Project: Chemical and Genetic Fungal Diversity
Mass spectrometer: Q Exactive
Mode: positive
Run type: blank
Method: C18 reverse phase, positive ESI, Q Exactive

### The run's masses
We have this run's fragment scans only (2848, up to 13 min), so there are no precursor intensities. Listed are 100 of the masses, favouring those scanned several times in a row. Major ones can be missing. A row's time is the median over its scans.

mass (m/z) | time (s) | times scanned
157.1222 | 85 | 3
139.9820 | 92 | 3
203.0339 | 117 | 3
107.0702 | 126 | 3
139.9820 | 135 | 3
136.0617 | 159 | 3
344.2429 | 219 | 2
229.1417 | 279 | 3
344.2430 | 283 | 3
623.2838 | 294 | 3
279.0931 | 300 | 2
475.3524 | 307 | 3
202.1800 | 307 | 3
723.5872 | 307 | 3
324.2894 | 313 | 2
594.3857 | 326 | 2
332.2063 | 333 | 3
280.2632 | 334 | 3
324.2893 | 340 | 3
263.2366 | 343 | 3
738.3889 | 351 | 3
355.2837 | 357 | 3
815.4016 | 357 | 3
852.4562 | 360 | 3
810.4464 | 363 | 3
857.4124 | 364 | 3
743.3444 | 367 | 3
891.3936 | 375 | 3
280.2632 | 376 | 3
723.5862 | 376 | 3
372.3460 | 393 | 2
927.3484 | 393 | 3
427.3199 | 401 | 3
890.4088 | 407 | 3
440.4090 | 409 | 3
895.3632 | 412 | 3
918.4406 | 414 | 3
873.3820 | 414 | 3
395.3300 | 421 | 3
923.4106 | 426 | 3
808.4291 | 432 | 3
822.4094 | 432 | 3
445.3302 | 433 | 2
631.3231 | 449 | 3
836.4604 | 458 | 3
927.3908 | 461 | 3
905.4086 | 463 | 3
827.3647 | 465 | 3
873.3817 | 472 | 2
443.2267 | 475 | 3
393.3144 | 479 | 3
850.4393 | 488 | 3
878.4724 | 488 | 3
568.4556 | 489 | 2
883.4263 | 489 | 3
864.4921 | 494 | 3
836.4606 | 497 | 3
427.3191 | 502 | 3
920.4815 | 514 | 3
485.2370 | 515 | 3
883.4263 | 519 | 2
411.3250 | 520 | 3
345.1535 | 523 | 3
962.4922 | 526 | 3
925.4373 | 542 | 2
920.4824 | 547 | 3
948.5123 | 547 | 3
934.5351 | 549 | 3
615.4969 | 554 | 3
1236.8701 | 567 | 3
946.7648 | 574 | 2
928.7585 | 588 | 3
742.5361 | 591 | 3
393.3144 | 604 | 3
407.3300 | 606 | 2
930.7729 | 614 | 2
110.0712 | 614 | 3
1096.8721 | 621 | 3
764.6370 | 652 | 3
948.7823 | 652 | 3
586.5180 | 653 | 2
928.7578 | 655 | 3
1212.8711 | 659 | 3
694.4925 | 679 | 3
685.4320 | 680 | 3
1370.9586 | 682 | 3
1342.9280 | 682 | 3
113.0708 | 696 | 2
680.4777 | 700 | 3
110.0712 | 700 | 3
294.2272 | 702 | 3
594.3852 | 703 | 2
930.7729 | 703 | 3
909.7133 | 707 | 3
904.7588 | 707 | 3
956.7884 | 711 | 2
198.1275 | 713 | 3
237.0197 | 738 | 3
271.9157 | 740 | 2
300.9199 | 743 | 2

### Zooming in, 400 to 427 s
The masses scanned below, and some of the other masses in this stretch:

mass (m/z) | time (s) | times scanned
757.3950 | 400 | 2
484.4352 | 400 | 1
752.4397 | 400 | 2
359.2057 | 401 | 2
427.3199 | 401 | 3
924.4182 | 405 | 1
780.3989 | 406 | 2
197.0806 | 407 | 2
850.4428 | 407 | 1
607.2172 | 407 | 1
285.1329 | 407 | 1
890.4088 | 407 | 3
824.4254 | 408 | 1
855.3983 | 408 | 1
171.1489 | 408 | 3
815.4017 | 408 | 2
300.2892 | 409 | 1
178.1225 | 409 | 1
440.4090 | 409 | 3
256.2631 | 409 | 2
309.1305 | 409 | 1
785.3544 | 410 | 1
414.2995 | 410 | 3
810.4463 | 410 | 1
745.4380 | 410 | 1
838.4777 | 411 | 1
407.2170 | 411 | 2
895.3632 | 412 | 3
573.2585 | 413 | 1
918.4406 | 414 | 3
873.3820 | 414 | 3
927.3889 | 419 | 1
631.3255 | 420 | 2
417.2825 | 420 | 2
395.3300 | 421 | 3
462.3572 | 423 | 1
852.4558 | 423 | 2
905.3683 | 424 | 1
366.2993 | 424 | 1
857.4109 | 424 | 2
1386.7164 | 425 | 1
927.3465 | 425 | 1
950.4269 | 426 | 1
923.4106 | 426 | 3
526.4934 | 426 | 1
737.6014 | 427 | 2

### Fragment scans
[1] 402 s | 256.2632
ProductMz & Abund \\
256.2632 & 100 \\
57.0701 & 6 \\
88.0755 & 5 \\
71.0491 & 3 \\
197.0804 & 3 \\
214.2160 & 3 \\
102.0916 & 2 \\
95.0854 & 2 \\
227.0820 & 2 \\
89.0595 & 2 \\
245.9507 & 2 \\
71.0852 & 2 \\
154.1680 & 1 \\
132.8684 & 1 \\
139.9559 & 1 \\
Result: Ion C16H34NO+, likely [M+H]+ of C16H33NO; structure open. Confidence 0.75.
Peak assignments:
- 256.2632 C16H34NO+ precursor
- 214.2160 C13H28NO+ loss of C3H6
- 102.0916 C5H12NO+
- 95.0854 C7H11+
- 88.0755 C4H10NO+
- 71.0852 C5H11+
- 71.0491 C4H7O+
- 57.0701 C4H9+
Chance of each structure for C16H33NO [M+H]+:
- N-propan-2-yltridecanamide, CCCCCCCCCCCCC(=O)NC(C)C 0.16
- Palmitamide, CCCCCCCCCCCCCCCC(N)=O 0.04
- N-propyltridecanamide, CCCCCCCCCCCCC(=O)NCCC 0.03
- none of these 0.77

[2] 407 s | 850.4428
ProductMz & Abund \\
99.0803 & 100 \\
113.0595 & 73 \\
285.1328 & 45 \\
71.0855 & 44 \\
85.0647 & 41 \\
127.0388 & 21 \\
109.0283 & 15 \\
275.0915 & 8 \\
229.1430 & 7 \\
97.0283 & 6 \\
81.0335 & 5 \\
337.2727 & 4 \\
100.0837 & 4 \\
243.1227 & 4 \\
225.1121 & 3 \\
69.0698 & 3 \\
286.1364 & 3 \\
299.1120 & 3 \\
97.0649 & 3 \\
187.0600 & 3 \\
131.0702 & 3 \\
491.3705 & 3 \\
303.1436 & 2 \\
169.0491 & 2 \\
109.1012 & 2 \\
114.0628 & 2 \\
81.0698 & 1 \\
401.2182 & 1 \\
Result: By mass alone: 127.0388 C6H7O3+, 113.0595 C6H9O2+, 109.0283 C6H5O2+, 99.0803 C6H11O+, 97.0283 C5H5O2+, 85.0647 C5H9O+, 81.0335 C5H5O+, 71.0855 C5H11+. No formula scored well. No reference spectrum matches.

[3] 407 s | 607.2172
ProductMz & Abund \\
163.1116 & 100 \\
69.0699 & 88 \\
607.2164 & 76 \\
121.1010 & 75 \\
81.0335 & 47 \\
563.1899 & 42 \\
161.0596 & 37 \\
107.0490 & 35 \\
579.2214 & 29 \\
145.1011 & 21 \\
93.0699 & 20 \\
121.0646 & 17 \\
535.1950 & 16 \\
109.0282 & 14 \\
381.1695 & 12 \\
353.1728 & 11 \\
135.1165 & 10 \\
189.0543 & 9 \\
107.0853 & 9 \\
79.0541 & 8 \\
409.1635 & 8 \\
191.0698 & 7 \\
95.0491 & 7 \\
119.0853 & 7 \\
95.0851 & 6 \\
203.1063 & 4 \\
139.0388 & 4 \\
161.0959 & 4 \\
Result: Tentative composition C33H35O11+. Confidence 0.79.
Peak assignments:
- 607.2164 C33H35O11+ precursor
- 579.2214 C32H35O10+ loss of CO
- 563.1899 C31H31O10+ loss of C2H4O
- 535.1950 C30H31O9+ loss of C3H4O2
- 409.1635 C24H25O6+
- 381.1695 C23H25O5+
- 203.1063 C13H15O2+
- 191.0698 C11H11O3+
- 189.0543 C11H9O3+
- 163.1116 C11H15O+
- 161.0596 C10H9O2+
- 145.1011 C11H13+
- 139.0388 C7H7O3+
- 135.1165 C10H15+
- 121.1010 C9H13+
- 121.0646 C8H9O+
- 119.0853 C9H11+
- 109.0282 C6H5O2+
- 107.0853 C8H11+
- 107.0490 C7H7O+
- 95.0851 C7H11+
- 95.0491 C6H7O+
- 93.0699 C7H9+
- 81.0335 C5H5O+
- 79.0541 C6H7+
- 69.0699 C5H9+

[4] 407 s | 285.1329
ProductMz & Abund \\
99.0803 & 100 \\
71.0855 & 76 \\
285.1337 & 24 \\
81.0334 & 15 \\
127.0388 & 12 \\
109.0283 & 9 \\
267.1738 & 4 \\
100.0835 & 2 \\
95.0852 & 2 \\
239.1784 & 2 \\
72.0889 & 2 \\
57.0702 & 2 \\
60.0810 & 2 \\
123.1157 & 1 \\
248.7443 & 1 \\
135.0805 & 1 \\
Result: Tentative composition C14H21O6+. Confidence 0.82.
Peak assignments:
- 285.1337 C14H21O6+ precursor
- 127.0388 C6H7O3+
- 109.0283 C6H5O2+
- 99.0803 C6H11O+
- 81.0334 C5H5O+
- 71.0855 C5H11+
Chance of each structure for C14H20O6 [M+H]+:
- CC(=O)OC1COC2C1OC1OC3(CCCCC3)OC12 0.13
- none of these 0.87

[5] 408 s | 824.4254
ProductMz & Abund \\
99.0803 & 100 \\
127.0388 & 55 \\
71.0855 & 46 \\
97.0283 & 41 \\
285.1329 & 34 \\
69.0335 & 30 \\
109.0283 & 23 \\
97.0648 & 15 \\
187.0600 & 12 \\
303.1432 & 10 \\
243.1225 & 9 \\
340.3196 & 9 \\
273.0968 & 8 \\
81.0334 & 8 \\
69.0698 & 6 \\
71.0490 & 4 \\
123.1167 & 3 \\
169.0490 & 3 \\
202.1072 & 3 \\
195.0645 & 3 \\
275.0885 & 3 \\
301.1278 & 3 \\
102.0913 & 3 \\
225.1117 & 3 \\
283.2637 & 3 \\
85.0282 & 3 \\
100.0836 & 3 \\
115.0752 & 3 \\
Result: Tentative composition C38H66NO18+. Confidence 0.51.
Peak assignments:
- 340.3196 C21H42NO2+
- 303.1432 C14H23O7+
- 285.1329 C14H21O6+
- 273.0968 C12H17O7+
- 243.1225 C12H19O5+
- 187.0600 C8H11O5+
- 127.0388 C6H7O3+
- 109.0283 C6H5O2+
- 99.0803 C6H11O+
- 97.0648 C6H9O+
- 97.0283 C5H5O2+
- 81.0334 C5H5O+
- 71.0855 C5H11+
- 71.0490 C4H7O+
- 69.0698 C5H9+
- 69.0335 C4H5O+

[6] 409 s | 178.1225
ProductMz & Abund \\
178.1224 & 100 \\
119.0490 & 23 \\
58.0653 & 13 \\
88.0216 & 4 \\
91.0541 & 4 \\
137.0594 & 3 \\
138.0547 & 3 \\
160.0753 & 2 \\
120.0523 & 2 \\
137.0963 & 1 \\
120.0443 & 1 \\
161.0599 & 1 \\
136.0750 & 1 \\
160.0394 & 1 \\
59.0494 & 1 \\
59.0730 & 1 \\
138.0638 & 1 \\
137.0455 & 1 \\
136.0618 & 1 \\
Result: Ion formula C11H16NO+; adduct and structure open. Confidence 1.00.
Peak assignments:
- 178.1224 C11H16NO+ precursor
- 137.0963 C9H13O+ loss of C2H3N
- 119.0490 C8H7O+ loss of C3H9N
- 91.0541 C7H7+ loss of C4H9NO
- 58.0653 C3H8N+
Chance of each structure for C11H16NO [M]+:
- (3-formylphenyl)methyl-trimethylazanium, C[N+](C)(C)Cc1cccc(C=O)c1 0.17
- (2-formylphenyl)methyl-trimethylazanium, C[N+](C)(C)Cc1ccccc1C=O 0.17
- trimethyl(phenacyl)azanium, C[N+](C)(C)CC(=O)c1ccccc1 0.16
- (4-formylphenyl)methyl-trimethylazanium, C[N+](C)(C)Cc1ccc(C=O)cc1 0.04
- none of these 0.46

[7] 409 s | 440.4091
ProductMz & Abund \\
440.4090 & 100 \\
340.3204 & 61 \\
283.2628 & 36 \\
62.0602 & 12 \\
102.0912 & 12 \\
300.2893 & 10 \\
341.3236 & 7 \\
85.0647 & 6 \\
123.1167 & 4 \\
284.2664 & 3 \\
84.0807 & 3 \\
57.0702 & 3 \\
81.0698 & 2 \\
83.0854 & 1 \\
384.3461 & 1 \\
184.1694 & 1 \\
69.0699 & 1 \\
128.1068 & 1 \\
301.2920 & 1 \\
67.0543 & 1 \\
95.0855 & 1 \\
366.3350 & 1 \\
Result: Ion C27H54NO3+, likely [M+H]+ of C27H53NO3; structure open. Confidence 0.98.
Peak assignments:
- 440.4090 C27H54NO3+ precursor
- 340.3204 C21H42NO2+
- 300.2893 C18H38NO2+
- 283.2628 C18H35O2+
- 123.1167 C9H15+
- 102.0912 C5H12NO+
- 85.0647 C5H9O+
- 84.0807 C5H10N+
- 62.0602 C2H8NO+
- 57.0702 C4H9+
Chance of each structure for C27H53NO3 [M+H]+:
- CCCCCCCCCCCCCCCC(=O)OCCN1C(C)(C)CC(O)CC1(C)C (in silico) 0.20
- none of these 0.80

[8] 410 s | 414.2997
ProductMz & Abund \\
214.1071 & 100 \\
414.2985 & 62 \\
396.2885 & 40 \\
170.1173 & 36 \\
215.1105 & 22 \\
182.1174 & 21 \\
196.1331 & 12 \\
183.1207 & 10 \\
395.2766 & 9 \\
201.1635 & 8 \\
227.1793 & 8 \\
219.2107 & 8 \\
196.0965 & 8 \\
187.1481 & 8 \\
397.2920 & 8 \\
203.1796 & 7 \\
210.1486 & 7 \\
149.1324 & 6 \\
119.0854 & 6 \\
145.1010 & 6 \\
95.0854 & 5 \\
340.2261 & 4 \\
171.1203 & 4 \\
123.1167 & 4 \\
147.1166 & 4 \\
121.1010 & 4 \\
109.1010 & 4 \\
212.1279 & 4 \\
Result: Ion C26H40NO3+, likely [M+H]+ of C26H39NO3; structure open.

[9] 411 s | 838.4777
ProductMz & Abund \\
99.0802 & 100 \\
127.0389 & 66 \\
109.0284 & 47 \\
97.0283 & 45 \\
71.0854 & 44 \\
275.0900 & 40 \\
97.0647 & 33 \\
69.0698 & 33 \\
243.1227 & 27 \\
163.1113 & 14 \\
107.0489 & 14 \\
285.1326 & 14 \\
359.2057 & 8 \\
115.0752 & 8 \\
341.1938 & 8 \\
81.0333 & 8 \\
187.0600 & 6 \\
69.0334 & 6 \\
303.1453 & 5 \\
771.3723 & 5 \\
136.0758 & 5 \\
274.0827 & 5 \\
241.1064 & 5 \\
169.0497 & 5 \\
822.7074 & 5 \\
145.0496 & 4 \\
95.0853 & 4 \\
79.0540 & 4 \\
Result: Ion C40H72NO17+, likely [M+NH4]+ of C40H68O17; structure open. Confidence 0.83.
Peak assignments:
- 359.2057 C18H31O7+
- 285.1326 C14H21O6+
- 275.0900 C15H15O5+
- 243.1227 C12H19O5+
- 241.1064 C12H17O5+
- 187.0600 C8H11O5+
- 169.0497 C8H9O4+
- 163.1113 C11H15O+
- 145.0496 C6H9O4+
- 127.0389 C6H7O3+
- 115.0752 C6H11O2+
- 109.0284 C6H5O2+
- 107.0489 C7H7O+
- 99.0802 C6H11O+
- 97.0647 C6H9O+
- 97.0283 C5H5O2+
- 95.0853 C7H11+
- 81.0333 C5H5O+
- 79.0540 C6H7+
- 71.0854 C5H11+
- 69.0698 C5H9+
- 69.0334 C4H5O+

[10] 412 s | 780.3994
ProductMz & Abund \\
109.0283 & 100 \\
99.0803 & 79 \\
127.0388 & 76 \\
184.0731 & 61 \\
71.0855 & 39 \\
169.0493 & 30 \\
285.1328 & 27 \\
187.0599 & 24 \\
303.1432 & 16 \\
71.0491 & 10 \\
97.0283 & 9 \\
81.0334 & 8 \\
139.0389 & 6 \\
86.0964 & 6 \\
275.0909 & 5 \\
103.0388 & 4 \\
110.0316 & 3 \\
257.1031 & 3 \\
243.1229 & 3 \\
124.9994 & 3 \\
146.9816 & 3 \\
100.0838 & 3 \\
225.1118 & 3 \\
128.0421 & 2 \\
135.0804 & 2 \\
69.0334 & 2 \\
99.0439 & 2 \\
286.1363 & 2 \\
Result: By mass alone: 169.0493 C8H9O4+, 139.0389 C7H7O3+, 127.0388 C6H7O3+, 109.0283 C6H5O2+, 99.0803 C6H11O+, 97.0283 C5H5O2+, 86.0964 C5H12N+, 81.0334 C5H5O+, 71.0855 C5H11+, 71.0491 C4H7O+. No formula scored well. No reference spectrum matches.

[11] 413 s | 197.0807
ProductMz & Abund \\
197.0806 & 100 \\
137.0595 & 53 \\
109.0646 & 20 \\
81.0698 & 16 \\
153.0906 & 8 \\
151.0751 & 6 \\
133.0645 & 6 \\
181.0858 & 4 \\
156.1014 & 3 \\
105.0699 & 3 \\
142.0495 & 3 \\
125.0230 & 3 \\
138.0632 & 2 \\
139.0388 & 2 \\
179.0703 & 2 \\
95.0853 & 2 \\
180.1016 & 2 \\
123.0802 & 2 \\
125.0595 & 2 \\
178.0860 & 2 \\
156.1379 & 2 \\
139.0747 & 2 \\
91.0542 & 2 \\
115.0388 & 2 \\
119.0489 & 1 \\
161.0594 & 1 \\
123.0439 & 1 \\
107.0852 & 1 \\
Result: Ion C10H13O4+, likely [M+H]+ of C10H12O4; structure open. Confidence 0.93.
Peak assignments:
- 197.0806 C10H13O4+ precursor
- 179.0703 C10H11O3+ loss of H2O
- 153.0906 C9H13O2+ loss of CO2
- 151.0751 C9H11O2+ loss of CH2O2
- 139.0388 C7H7O3+ loss of C3H6O
- 137.0595 C8H9O2+ loss of C2H4O2
- 133.0645 C9H9O+ loss of CH2O2 + H2O
- 125.0230 C6H5O3+ loss of C4H8O
- 109.0646 C7H9O+ loss of C3H4O3
- 105.0699 C8H9+ loss of C2H4O4
- 95.0853 C7H11+
- 81.0698 C6H9+

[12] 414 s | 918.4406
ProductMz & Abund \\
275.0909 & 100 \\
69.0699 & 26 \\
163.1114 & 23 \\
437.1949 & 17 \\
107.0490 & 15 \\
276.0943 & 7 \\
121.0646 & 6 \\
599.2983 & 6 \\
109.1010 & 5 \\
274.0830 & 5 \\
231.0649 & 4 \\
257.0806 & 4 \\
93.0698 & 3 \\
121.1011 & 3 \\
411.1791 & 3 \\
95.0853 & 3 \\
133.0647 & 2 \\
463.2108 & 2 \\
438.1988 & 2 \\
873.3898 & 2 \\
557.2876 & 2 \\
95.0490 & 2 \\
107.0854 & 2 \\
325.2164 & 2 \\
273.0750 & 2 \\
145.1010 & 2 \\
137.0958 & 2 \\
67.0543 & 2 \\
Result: By mass alone: 163.1114 C11H15O+, 121.0646 C8H9O+, 109.1010 C8H13+, 107.0490 C7H7O+, 69.0699 C5H9+. No formula scored well. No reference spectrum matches.

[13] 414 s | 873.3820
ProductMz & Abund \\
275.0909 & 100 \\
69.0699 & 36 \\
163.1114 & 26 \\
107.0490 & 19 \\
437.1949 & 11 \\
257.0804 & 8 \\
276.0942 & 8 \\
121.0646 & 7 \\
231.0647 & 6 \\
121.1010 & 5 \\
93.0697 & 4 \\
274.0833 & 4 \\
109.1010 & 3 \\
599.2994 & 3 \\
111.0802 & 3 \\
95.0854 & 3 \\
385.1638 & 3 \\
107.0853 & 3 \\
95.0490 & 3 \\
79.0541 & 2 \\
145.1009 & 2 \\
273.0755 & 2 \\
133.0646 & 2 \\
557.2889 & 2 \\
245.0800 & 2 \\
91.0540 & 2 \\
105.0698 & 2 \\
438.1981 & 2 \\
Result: By mass alone: 163.1114 C11H15O+, 121.0646 C8H9O+, 107.0490 C7H7O+, 69.0699 C5H9+. No formula scored well. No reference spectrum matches.

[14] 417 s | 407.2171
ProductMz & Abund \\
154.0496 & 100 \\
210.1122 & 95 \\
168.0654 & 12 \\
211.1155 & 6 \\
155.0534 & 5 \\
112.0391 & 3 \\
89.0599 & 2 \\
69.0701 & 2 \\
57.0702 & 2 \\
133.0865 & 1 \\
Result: By mass alone: 168.0654 C8H10NO3+, 154.0496 C7H8NO3+. No formula scored well. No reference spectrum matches.

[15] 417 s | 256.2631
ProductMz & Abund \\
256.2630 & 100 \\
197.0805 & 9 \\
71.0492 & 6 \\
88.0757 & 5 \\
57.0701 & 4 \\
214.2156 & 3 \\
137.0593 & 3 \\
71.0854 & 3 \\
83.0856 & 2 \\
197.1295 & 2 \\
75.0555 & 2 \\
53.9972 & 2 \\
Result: Ion C16H34NO+, likely [M+H]+ of C16H33NO; structure open. Confidence 0.89.
Peak assignments:
- 256.2630 C16H34NO+ precursor
- 214.2156 C13H28NO+ loss of C3H6
- 88.0757 C4H10NO+
- 83.0856 C6H11+
- 71.0854 C5H11+
- 71.0492 C4H7O+
- 57.0701 C4H9+
Chance of each structure for C16H33NO [M+H]+:
- Palmitamide, CCCCCCCCCCCCCCCC(N)=O 0.21
- none of these 0.79

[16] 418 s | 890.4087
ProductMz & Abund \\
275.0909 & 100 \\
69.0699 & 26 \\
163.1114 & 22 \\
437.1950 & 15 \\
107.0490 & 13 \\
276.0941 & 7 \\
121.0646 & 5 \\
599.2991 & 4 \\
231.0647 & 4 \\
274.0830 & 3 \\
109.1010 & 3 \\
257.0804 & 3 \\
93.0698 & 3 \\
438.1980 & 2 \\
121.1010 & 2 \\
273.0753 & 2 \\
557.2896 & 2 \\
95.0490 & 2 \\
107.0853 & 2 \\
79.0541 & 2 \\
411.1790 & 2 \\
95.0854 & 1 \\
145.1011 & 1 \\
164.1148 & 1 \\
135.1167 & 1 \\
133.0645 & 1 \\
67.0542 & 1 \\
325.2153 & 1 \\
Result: By mass alone: 163.1114 C11H15O+, 121.0646 C8H9O+, 107.0490 C7H7O+, 69.0699 C5H9+. No formula scored well. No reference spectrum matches.

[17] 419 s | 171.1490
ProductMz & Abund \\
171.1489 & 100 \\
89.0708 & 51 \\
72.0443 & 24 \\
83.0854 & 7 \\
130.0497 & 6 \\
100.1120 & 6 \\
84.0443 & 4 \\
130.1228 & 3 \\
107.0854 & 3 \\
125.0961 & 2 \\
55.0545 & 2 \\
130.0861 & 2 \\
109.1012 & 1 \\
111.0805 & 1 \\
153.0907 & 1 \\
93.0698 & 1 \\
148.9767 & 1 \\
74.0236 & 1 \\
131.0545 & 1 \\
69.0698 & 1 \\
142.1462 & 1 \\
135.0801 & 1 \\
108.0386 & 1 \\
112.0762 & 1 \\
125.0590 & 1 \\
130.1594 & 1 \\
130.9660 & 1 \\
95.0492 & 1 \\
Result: Ion C9H19N2O+, likely [M+H]+ of C9H18N2O; structure open. Confidence 0.92.
Peak assignments:
- 171.1489 C9H19N2O+ precursor
- 130.1228 C7H16NO+ loss of C2H3N
- 125.0961 C8H13O+ loss of CH6N2
- 107.0854 C8H11+
- 100.1120 C6H14N+ loss of C3H5NO
- 89.0708 C3H9N2O+ loss of C6H10
- 84.0443 C4H6NO+ loss of C5H13N
- 83.0854 C6H11+ loss of C3H8N2O
- 72.0443 C3H6NO+ loss of C6H13N
- 55.0545 C4H7+
Chance of each structure for C9H18N2O [M+H]+:
- 3-Cyclohexyl-1,1-dimethylurea, CN(C)C(=O)NC1CCCCC1 0.14
- none of these 0.86

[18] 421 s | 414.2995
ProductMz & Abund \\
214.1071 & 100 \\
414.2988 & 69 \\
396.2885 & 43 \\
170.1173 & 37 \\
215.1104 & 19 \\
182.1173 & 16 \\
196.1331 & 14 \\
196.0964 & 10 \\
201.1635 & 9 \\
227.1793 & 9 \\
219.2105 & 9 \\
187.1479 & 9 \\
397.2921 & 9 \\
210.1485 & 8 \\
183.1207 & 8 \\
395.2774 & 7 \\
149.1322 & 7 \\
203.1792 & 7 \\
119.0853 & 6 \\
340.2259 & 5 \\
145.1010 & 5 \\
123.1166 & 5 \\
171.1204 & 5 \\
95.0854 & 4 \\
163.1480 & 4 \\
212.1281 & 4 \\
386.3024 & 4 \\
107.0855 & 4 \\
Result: Ion C26H40NO3+, likely [M+H]+ of C26H39NO3; structure open.

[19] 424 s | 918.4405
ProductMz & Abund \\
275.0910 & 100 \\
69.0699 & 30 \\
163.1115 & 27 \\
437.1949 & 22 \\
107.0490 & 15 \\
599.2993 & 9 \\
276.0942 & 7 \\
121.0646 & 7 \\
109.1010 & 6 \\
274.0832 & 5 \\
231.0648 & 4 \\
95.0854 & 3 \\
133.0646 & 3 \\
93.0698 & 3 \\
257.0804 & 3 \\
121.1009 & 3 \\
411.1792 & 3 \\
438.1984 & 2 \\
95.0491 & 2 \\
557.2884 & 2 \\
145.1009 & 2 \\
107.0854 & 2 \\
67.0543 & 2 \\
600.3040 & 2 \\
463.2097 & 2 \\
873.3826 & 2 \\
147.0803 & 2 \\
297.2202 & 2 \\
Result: By mass alone: 163.1115 C11H15O+, 121.0646 C8H9O+, 109.1010 C8H13+, 107.0490 C7H7O+, 69.0699 C5H9+. No formula scored well. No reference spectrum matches.

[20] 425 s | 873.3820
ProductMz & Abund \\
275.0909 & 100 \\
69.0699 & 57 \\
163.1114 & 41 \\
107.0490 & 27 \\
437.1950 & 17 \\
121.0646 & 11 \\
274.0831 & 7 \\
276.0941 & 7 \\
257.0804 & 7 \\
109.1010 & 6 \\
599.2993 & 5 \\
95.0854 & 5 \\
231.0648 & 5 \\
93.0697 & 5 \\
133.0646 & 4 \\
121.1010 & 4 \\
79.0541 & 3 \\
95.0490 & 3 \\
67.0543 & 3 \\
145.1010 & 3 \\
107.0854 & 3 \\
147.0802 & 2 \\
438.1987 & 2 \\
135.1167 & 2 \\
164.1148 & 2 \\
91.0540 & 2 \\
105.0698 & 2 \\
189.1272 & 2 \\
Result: By mass alone: 163.1114 C11H15O+, 121.0646 C8H9O+, 109.1010 C8H13+, 107.0490 C7H7O+, 95.0854 C7H11+, 69.0699 C5H9+. No formula scored well. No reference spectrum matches.

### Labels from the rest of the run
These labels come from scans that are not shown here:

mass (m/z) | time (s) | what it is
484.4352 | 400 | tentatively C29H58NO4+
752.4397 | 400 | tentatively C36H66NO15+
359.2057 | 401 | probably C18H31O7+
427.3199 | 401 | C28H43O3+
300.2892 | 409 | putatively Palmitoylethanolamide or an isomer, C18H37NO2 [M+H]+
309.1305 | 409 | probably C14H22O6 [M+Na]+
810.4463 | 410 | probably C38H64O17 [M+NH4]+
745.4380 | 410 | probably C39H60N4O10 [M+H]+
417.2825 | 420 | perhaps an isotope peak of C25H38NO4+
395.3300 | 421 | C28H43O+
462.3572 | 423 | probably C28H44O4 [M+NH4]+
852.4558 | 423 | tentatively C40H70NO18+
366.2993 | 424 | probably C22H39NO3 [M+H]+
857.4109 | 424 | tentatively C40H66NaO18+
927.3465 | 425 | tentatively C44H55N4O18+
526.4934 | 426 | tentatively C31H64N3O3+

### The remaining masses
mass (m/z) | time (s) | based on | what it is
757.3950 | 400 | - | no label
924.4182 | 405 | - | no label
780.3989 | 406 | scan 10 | no label
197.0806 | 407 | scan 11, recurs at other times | probably C10H12O4 [M+H]+ (perhaps background, or a peak's tail)
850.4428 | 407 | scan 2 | no label
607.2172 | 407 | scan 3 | tentatively C33H35O11+
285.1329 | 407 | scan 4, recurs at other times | tentatively C14H21O6+ (perhaps background, or a peak's tail)
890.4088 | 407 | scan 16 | no label
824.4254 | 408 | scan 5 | tentatively C38H66NO18+
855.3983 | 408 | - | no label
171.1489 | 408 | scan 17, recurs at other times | probably C9H18N2O [M+H]+ (perhaps background, or a peak's tail)
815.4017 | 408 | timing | probably [M+Na]+ of the molecule that gives 810.4463 (C38H64O17)
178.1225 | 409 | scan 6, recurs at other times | C11H16NO+ (perhaps background, or a peak's tail)
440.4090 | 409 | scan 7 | probably C27H53NO3 [M+H]+
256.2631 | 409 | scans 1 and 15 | probably C16H33NO [M+H]+
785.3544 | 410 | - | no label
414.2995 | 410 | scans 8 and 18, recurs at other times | probably C26H39NO3 [M+H]+ (perhaps background, or a peak's tail)
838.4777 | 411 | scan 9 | probably C40H68O17 [M+NH4]+
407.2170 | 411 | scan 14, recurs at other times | no label (perhaps background, or a peak's tail)
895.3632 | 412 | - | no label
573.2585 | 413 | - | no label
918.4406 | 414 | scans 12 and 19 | no label
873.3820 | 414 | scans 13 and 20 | no label
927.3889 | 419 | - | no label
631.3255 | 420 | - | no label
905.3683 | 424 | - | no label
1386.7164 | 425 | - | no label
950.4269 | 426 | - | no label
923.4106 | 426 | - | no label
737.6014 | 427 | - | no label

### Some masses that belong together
- At 410 s, 2 masses probably come from one molecule, C38H64O17: 810.4463 [M+NH4]+ and 815.4017 [M+Na]+.